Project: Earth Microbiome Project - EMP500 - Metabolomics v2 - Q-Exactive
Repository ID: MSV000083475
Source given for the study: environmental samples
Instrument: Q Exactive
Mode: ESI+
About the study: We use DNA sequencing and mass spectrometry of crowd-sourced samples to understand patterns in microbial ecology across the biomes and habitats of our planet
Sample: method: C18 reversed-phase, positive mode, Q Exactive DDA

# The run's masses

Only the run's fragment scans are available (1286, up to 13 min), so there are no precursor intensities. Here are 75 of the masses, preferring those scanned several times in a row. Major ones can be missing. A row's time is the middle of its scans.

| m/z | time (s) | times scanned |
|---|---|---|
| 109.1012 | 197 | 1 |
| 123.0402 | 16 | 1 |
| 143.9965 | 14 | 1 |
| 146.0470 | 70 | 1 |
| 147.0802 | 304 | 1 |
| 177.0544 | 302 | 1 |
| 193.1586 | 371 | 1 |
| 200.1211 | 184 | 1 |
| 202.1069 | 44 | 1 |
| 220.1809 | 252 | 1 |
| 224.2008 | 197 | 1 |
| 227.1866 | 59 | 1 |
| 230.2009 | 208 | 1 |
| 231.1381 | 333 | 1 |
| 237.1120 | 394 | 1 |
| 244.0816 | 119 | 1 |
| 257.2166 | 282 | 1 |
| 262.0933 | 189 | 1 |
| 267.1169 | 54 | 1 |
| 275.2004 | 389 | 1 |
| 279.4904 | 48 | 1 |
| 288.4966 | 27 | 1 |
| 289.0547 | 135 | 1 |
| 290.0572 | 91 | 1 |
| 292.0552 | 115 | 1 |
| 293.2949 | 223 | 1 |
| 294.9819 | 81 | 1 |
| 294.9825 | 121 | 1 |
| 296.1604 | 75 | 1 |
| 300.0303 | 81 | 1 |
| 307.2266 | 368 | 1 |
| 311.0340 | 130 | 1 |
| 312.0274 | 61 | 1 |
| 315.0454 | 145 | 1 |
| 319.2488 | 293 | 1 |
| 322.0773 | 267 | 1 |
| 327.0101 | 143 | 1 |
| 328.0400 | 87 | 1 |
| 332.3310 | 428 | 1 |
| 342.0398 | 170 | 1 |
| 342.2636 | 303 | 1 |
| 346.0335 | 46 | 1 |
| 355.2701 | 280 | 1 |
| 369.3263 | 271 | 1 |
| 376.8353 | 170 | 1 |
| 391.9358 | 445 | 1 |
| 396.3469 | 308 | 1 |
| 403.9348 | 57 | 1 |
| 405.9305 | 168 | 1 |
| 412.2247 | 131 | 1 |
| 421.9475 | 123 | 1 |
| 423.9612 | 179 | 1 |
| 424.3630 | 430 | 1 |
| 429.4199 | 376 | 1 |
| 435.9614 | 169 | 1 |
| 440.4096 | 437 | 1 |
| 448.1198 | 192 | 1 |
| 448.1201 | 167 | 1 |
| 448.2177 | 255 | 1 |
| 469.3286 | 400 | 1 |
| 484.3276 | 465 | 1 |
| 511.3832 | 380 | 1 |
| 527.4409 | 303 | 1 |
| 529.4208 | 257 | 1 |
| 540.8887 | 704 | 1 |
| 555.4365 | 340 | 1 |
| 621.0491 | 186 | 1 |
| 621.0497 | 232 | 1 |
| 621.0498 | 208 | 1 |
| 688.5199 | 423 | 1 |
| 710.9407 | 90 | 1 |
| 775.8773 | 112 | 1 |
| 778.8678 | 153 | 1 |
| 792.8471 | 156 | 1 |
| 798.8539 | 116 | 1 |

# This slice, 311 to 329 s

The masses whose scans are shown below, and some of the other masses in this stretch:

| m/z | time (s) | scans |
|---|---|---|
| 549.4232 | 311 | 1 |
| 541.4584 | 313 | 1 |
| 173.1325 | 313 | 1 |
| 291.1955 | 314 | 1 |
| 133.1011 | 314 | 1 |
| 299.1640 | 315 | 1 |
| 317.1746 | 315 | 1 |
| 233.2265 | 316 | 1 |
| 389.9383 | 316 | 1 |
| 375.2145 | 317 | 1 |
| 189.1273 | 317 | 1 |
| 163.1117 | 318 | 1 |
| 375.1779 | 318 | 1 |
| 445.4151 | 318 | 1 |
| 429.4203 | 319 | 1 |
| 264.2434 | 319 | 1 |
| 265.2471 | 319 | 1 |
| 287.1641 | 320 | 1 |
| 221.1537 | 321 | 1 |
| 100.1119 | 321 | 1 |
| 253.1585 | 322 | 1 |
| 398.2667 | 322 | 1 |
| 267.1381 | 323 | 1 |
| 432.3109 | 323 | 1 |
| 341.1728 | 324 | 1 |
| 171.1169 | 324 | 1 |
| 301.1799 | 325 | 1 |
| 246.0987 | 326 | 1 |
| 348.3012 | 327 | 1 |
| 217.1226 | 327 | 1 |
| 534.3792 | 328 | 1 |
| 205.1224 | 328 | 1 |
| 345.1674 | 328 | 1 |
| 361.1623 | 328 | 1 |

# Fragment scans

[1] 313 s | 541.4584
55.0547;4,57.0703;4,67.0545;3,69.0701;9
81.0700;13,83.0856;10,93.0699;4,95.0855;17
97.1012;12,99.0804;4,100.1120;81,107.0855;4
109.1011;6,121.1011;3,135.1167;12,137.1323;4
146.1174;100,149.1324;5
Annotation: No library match. Ranked ion formulas (unconfirmed): C31H61N2O5+ 0.31. Small ions: 146.1174 C7H16NO2+, 135.1167 C10H15+, 109.1011 C8H13+, 100.1120 C6H14N+, 97.1012 C7H13+, 95.0855 C7H11+, 83.0856 C6H11+, 81.0700 C6H9+, 69.0701 C5H9+.

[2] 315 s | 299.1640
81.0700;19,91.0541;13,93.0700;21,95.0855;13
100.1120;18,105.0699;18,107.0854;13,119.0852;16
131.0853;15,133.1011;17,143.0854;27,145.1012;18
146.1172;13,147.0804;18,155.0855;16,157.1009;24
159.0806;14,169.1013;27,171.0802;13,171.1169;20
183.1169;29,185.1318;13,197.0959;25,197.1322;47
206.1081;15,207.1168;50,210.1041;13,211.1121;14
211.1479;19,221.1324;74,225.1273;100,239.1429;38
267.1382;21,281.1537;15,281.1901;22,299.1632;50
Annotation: Composition C19H23O3+; not identified further.
Peaks:
  m/z 81.0700 C6H9+
  m/z 91.0541 C7H7+
  m/z 93.0700 C7H9+
  m/z 95.0855 C7H11+
  m/z 105.0699 C8H9+ (loss of C11H14O3)
  m/z 107.0854 C8H11+ (loss of C11H12O3)
  m/z 119.0852 C9H11+ (loss of C10H12O3)
  m/z 131.0853 C10H11+ (loss of C9H12O3)
  m/z 133.1011 C10H13+ (loss of C9H10O3)
  m/z 143.0854 C11H11+ (loss of C8H12O3)
  m/z 145.1012 C11H13+ (loss of C8H10O3)
  m/z 147.0804 C10H11O+ (loss of C9H12O2)
  m/z 155.0855 C12H11+ (loss of C7H12O3)
  m/z 157.1009 C12H13+ (loss of C7H10O3)
  m/z 159.0806 C11H11O+ (loss of C8H12O2)
  m/z 169.1013 C13H13+ (loss of C6H10O3)
  m/z 171.0802 C12H11O+ (loss of C7H12O2)
  m/z 171.1169 C13H15+ (loss of C6H8O3)
  m/z 183.1169 C14H15+ (loss of C5H8O3)
  m/z 185.1318 C14H17+ (loss of C5H6O3)
  m/z 197.0959 C14H13O+ (loss of C5H10O2)
  m/z 197.1322 C15H17+ (loss of C4H6O3)
  m/z 206.1081 C16H14+•
  m/z 207.1168 C16H15+ (loss of C3H8O3)
  m/z 210.1041 C15H14O+•
  m/z 211.1121 C15H15O+ (loss of C4H8O2)
  m/z 211.1479 C16H19+ (loss of C3H4O3)
  m/z 221.1324 C17H17+ (loss of C2H6O3)
  m/z 225.1273 C16H17O+ (loss of C3H6O2)
  m/z 239.1429 C17H19O+ (loss of C2H4O2)
  m/z 267.1382 C18H19O2+ (loss of CH4O)
  m/z 281.1537 C19H21O2+ (loss of H2O)
  m/z 299.1632 precursor

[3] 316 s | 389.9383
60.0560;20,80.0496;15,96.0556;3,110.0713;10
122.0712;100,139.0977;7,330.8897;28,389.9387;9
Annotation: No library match. Ranked ion formulas (unconfirmed): C11H9BrN3O6S+ 0.10. Small ions: 139.0977 C6H11N4+, 122.0712 C6H8N3+, 110.0713 C5H8N3+, 80.0496 C5H6N+.

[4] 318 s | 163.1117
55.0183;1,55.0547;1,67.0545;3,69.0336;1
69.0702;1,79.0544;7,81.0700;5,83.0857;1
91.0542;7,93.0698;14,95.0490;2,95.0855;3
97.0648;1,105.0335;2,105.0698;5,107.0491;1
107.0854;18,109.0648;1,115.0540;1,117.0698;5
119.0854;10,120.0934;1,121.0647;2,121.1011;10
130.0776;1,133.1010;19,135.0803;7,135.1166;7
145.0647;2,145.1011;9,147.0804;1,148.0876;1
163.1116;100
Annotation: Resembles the [M+H-2H2O]+ spectrum of Dihydrojasmonic Acid (CCCCCC1C(=O)CCC1CC(=O)O, m/z 177.1274); the precursor differs by -CH2. That gives C11H15O+. The formula is firmer than the structure.
Peaks:
  m/z 55.0183 C3H3O+ (loss of C8H12)
  m/z 55.0547 C4H7+ (loss of C7H8O)
  m/z 67.0545 C5H7+ (loss of C6H8O)
  m/z 69.0336 C4H5O+ (loss of C7H10)
  m/z 69.0702 C5H9+ (loss of C6H6O)
  m/z 79.0544 C6H7+ (loss of C5H8O)
  m/z 81.0700 C6H9+ (loss of C5H6O)
  m/z 83.0857 C6H11+ (loss of C5H4O)
  m/z 91.0542 C7H7+ (loss of C4H8O)
  m/z 93.0698 C7H9+ (loss of C4H6O)
  m/z 95.0490 C6H7O+ (loss of C5H8)
  m/z 95.0855 C7H11+ (loss of C4H4O)
  m/z 97.0648 C6H9O+ (loss of C5H6)
  m/z 105.0698 C8H9+ (loss of C3H6O)
  m/z 107.0491 C7H7O+ (loss of C4H8)
  m/z 107.0854 C8H11+ (loss of C3H4O)
  m/z 109.0648 C7H9O+ (loss of C4H6)
  m/z 117.0698 C9H9+ (loss of C2H6O)
  m/z 119.0854 C9H11+ (loss of C2H4O)
  m/z 121.0647 C8H9O+ (loss of C3H6)
  m/z 121.1011 C9H13+ (loss of C2H2O)
  m/z 133.1010 C10H13+ (loss of CH2O)
  m/z 135.0803 C9H11O+ (loss of C2H4)
  m/z 135.1166 C10H15+ (loss of CO)
  m/z 145.1011 C11H13+ (loss of H2O)
  m/z 163.1116 precursor

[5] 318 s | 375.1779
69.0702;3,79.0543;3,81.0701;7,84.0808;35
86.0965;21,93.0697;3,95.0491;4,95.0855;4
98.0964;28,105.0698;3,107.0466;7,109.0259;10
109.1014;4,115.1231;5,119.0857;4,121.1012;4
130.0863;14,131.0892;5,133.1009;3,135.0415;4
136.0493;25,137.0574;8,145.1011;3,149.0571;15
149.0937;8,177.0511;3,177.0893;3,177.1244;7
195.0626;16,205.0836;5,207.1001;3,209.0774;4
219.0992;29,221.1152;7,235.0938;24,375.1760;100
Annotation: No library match. Formula: undetermined. Small ions: 145.1011 C11H13+, 133.1009 C10H13+, 130.0863 C6H12NO2+, 121.1012 C9H13+, 119.0857 C9H11+, 115.1231 C6H15N2+, 109.1014 C8H13+, 105.0698 C8H9+, 98.0964 C6H12N+, 95.0855 C7H11+, 95.0491 C6H7O+, 93.0697 C7H9+, 86.0965 C5H12N+, 84.0808 C5H10N+, 81.0701 C6H9+, 79.0543 C6H7+, 69.0702 C5H9+. Commonly read as 86.0965 (leucine or isoleucine immonium), 84.0808 (lysine or pipecolate immonium), though other structures fit.

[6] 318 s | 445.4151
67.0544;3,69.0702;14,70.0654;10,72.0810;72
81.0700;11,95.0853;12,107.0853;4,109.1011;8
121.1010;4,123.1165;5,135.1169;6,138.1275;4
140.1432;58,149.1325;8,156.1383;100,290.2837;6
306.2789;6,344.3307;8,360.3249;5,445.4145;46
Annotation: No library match. Ranked ion formulas (unconfirmed): C29H53N2O+ 0.78. Top candidate: [M+H]+ of C29H52N2O. If C29H53N2O+: peaks explained: 360.3249 C24H42NO+, 344.3307 C24H42N+, 306.2789 C20H36NO+, 290.2837 C20H36N+, 156.1383 C9H18NO+, 149.1325 C11H17+, 140.1432 C9H18N+, 135.1169 C10H15+, 123.1165 C9H15+, 109.1011 C8H13+, 107.0853 C8H11+, 95.0853 C7H11+, 81.0700 C6H9+, 72.0810 C4H10N+, 70.0654 C4H8N+, 69.0702 C5H9+.

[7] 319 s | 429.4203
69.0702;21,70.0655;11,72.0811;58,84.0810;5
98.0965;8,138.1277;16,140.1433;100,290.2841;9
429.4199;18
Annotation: Composition C29H53N2+; not identified further.
Peaks:
  m/z 69.0702 C5H9+
  m/z 70.0655 C4H8N+
  m/z 72.0811 C4H10N+
  m/z 84.0810 C5H10N+
  m/z 98.0965 C6H12N+
  m/z 138.1277 C9H16N+
  m/z 140.1433 C9H18N+
  m/z 290.2841 C20H36N+ (loss of C9H17N)
  m/z 429.4199 precursor

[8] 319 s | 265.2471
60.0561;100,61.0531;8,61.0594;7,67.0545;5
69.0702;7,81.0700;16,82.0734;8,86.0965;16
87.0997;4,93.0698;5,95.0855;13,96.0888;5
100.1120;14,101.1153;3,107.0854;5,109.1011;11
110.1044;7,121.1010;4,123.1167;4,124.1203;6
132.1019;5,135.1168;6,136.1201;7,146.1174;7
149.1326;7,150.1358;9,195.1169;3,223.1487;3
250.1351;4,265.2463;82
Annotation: C16H30N3+; most likely C16H29N3 as [M+H]+. No structure assigned. The selected precursor is its M+1 isotope peak.

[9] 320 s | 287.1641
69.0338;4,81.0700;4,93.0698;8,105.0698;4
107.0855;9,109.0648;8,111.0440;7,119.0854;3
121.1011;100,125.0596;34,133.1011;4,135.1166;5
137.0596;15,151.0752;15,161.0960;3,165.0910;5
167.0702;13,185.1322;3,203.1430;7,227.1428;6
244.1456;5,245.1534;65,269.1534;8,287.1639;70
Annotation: Composition C18H23O3+; not identified further.
Peaks:
  m/z 93.0698 C7H9+ (loss of C11H14O3)
  m/z 105.0698 C8H9+ (loss of C10H14O3)
  m/z 107.0855 C8H11+ (loss of C10H12O3)
  m/z 109.0648 C7H9O+ (loss of C11H14O2)
  m/z 111.0440 C6H7O2+ (loss of C12H16O)
  m/z 121.1011 C9H13+ (loss of C9H10O3)
  m/z 125.0596 C7H9O2+ (loss of C11H14O)
  m/z 135.1166 C10H15+ (loss of C8H8O3)
  m/z 137.0596 C8H9O2+ (loss of C10H14O)
  m/z 151.0752 C9H11O2+ (loss of C9H12O)
  m/z 165.0910 C10H13O2+ (loss of C8H10O)
  m/z 167.0702 C9H11O3+ (loss of C9H12)
  m/z 203.1430 C14H19O+ (loss of C4H4O2)
  m/z 227.1428 C16H19O+ (loss of C2H4O2)
  m/z 245.1534 C16H21O2+ (loss of C2H2O)
  m/z 269.1534 C18H21O2+ (loss of H2O)
  m/z 287.1639 precursor

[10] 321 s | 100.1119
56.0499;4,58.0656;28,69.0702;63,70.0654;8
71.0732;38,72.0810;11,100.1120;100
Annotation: Composition C6H14N+; not identified further.
Peaks:
  m/z 56.0499 C3H6N+ (loss of C3H8)
  m/z 58.0656 C3H8N+ (loss of C3H6)
  m/z 69.0702 C5H9+ (loss of CH5N)
  m/z 70.0654 C4H8N+ (loss of C2H6)
  m/z 72.0810 C4H10N+ (loss of C2H4)
  m/z 100.1120 precursor

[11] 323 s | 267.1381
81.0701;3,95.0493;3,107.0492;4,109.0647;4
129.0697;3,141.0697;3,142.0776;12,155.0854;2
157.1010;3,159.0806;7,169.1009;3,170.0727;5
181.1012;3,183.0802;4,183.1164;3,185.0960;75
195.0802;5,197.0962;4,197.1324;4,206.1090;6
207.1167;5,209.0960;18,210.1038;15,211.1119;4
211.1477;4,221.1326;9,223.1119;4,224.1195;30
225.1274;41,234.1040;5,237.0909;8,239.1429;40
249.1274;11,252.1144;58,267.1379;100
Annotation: Composition C18H19O2+; not identified further.
Peaks:
  m/z 81.0701 C6H9+ (loss of C12H10O2)
  m/z 107.0492 C7H7O+ (loss of C11H12O)
  m/z 109.0647 C7H9O+ (loss of C11H10O)
  m/z 129.0697 C10H9+ (loss of C8H10O2)
  m/z 142.0776 C11H10+•
  m/z 159.0806 C11H11O+ (loss of C7H8O)
  m/z 183.0802 C13H11O+ (loss of C5H8O)
  m/z 185.0960 C13H13O+ (loss of C5H6O)
  m/z 195.0802 C14H11O+ (loss of C4H8O)
  m/z 197.0962 C14H13O+ (loss of C4H6O)
  m/z 197.1324 C15H17+ (loss of C3H2O2)
  m/z 207.1167 C16H15+ (loss of C2H4O2)
  m/z 209.0960 C15H13O+ (loss of C3H6O)
  m/z 210.1038 C15H14O+•
  m/z 211.1119 C15H15O+ (loss of C3H4O)
  m/z 211.1477 C16H19+ (loss of C2O2)
  m/z 221.1326 C17H17+ (loss of CH2O2)
  m/z 223.1119 C16H15O+ (loss of C2H4O)
  m/z 224.1195 C16H16O+•
  m/z 225.1274 C16H17O+ (loss of C2H2O)
  m/z 237.0909 C16H13O2+ (loss of C2H6)
  m/z 239.1429 C17H19O+ (loss of CO)
  m/z 249.1274 C18H17O+ (loss of H2O)
  m/z 252.1144 C17H16O2+•
  m/z 267.1379 precursor

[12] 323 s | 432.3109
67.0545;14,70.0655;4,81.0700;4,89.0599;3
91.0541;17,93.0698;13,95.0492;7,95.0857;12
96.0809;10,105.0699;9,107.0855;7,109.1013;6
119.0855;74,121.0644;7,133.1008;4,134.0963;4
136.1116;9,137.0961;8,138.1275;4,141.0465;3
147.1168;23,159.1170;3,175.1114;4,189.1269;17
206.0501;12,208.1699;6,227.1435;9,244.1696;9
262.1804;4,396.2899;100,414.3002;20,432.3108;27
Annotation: Composition C26H42NO4+; not identified further.
Peaks:
  m/z 67.0545 C5H7+
  m/z 91.0541 C7H7+
  m/z 93.0698 C7H9+
  m/z 95.0492 C6H7O+
  m/z 95.0857 C7H11+
  m/z 96.0809 C6H10N+
  m/z 105.0699 C8H9+
  m/z 107.0855 C8H11+
  m/z 109.1013 C8H13+
  m/z 119.0855 C9H11+
  m/z 121.0644 C8H9O+
  m/z 134.0963 C9H12N+
  m/z 136.1116 C9H14N+
  m/z 137.0961 C9H13O+
  m/z 138.1275 C9H16N+
  m/z 147.1168 C11H15+
  m/z 189.1269 C13H17O+
  m/z 208.1699 C13H22NO+
  m/z 227.1435 C16H19O+
  m/z 244.1696 C16H22NO+ (loss of C10H20O3)
  m/z 396.2899 C26H38NO2+ (loss of 2 H2O)
  m/z 414.3002 C26H40NO3+ (loss of H2O)
  m/z 432.3108 precursor

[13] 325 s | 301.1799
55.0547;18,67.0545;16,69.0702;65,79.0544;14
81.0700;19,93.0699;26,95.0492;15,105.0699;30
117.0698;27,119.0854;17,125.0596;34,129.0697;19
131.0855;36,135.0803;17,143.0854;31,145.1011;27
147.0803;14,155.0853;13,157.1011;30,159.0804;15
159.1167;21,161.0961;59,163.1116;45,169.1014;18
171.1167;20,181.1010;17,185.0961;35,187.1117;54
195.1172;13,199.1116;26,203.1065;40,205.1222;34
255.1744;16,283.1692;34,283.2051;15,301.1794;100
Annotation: Composition C19H25O3+; not identified further.
Peaks:
  m/z 55.0547 C4H7+
  m/z 67.0545 C5H7+
  m/z 69.0702 C5H9+
  m/z 79.0544 C6H7+
  m/z 81.0700 C6H9+
  m/z 93.0699 C7H9+
  m/z 95.0492 C6H7O+
  m/z 105.0699 C8H9+ (loss of C11H16O3)
  m/z 117.0698 C9H9+ (loss of C10H16O3)
  m/z 119.0854 C9H11+ (loss of C10H14O3)
  m/z 125.0596 C7H9O2+ (loss of C12H16O)
  m/z 129.0697 C10H9+ (loss of C9H16O3)
  m/z 131.0855 C10H11+ (loss of C9H14O3)
  m/z 135.0803 C9H11O+ (loss of C10H14O2)
  m/z 143.0854 C11H11+ (loss of C8H14O3)
  m/z 145.1011 C11H13+ (loss of C8H12O3)
  m/z 147.0803 C10H11O+ (loss of C9H14O2)
  m/z 155.0853 C12H11+ (loss of C7H14O3)
  m/z 157.1011 C12H13+ (loss of C7H12O3)
  m/z 159.0804 C11H11O+ (loss of C8H14O2)
  m/z 159.1167 C12H15+ (loss of C7H10O3)
  m/z 161.0961 C11H13O+ (loss of C8H12O2)
  m/z 163.1116 C11H15O+ (loss of C8H10O2)
  m/z 169.1014 C13H13+ (loss of C6H12O3)
  m/z 171.1167 C13H15+ (loss of C6H10O3)
  m/z 181.1010 C14H13+ (loss of C5H12O3)
  m/z 185.0961 C13H13O+ (loss of C6H12O2)
  m/z 187.1117 C13H15O+ (loss of C6H10O2)
  m/z 195.1172 C15H15+ (loss of C4H10O3)
  m/z 199.1116 C14H15O+ (loss of C5H10O2)
  m/z 203.1065 C13H15O2+ (loss of C6H10O)
  m/z 205.1222 C13H17O2+ (loss of C6H8O)
  m/z 255.1744 C18H23O+ (loss of CH2O2)
  m/z 283.1692 C19H23O2+ (loss of H2O)
  m/z 301.1794 precursor

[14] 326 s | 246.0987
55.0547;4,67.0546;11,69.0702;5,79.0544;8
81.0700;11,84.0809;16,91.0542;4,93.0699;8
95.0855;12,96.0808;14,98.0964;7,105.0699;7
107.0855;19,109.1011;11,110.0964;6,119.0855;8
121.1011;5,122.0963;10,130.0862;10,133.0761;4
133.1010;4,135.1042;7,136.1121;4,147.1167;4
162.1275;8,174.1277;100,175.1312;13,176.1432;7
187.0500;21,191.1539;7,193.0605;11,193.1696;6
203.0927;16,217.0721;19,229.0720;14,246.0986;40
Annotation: C11H12N5O2+; most likely C11H11N5O2 as [M+H]+. No structure assigned.

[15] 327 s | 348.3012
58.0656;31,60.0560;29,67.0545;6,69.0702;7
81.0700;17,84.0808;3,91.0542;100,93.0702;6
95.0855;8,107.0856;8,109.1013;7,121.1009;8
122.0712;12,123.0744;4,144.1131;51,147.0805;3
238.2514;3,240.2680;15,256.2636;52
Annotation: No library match. Ranked ion formulas (unconfirmed): C21H38N3O+ 0.39. Small ions: 144.1131 C6H14N3O+, 122.0712 C6H8N3+, 121.1009 C9H13+, 109.1013 C8H13+, 107.0856 C8H11+, 95.0855 C7H11+, 93.0702 C7H9+, 91.0542 C7H7+, 81.0700 C6H9+, 69.0702 C5H9+, 67.0545 C5H7+, 58.0656 C3H8N+. Commonly read as 91.0542 (benzyl or tropylium), though other structures fit.

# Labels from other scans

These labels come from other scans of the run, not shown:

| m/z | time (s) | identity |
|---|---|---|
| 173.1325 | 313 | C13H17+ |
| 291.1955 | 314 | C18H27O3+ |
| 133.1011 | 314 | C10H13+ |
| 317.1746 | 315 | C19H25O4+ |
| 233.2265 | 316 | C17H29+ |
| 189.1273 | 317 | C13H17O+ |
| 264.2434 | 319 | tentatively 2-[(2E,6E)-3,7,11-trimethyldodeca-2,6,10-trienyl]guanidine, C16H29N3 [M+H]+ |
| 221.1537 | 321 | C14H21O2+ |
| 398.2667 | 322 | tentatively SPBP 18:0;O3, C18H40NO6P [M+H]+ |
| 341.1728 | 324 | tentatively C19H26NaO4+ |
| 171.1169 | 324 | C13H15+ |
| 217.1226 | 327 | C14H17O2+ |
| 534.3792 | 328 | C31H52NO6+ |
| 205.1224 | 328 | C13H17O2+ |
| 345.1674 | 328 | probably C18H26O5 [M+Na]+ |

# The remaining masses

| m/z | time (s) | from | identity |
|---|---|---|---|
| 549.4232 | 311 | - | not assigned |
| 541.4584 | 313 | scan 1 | not assigned |
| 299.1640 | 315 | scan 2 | C19H23O3+ |
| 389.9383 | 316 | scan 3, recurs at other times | not assigned (perhaps background, or a peak's tail) |
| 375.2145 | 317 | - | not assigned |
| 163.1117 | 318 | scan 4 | C11H15O+ |
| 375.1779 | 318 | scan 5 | not assigned |
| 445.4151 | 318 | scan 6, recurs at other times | not assigned (perhaps background, or a peak's tail) |
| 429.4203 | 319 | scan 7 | C29H53N2+ |
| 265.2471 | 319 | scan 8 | perhaps an isotope peak of C16H30N3+ |
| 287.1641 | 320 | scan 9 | C18H23O3+ |
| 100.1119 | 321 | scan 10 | C6H14N+ |
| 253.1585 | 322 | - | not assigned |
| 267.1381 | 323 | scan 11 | C18H19O2+ |
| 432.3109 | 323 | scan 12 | C26H42NO4+ |
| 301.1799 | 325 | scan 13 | C19H25O3+ |
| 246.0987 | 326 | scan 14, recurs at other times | probably C11H11N5O2 [M+H]+ (perhaps background, or a peak's tail) |
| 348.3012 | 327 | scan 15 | not assigned |
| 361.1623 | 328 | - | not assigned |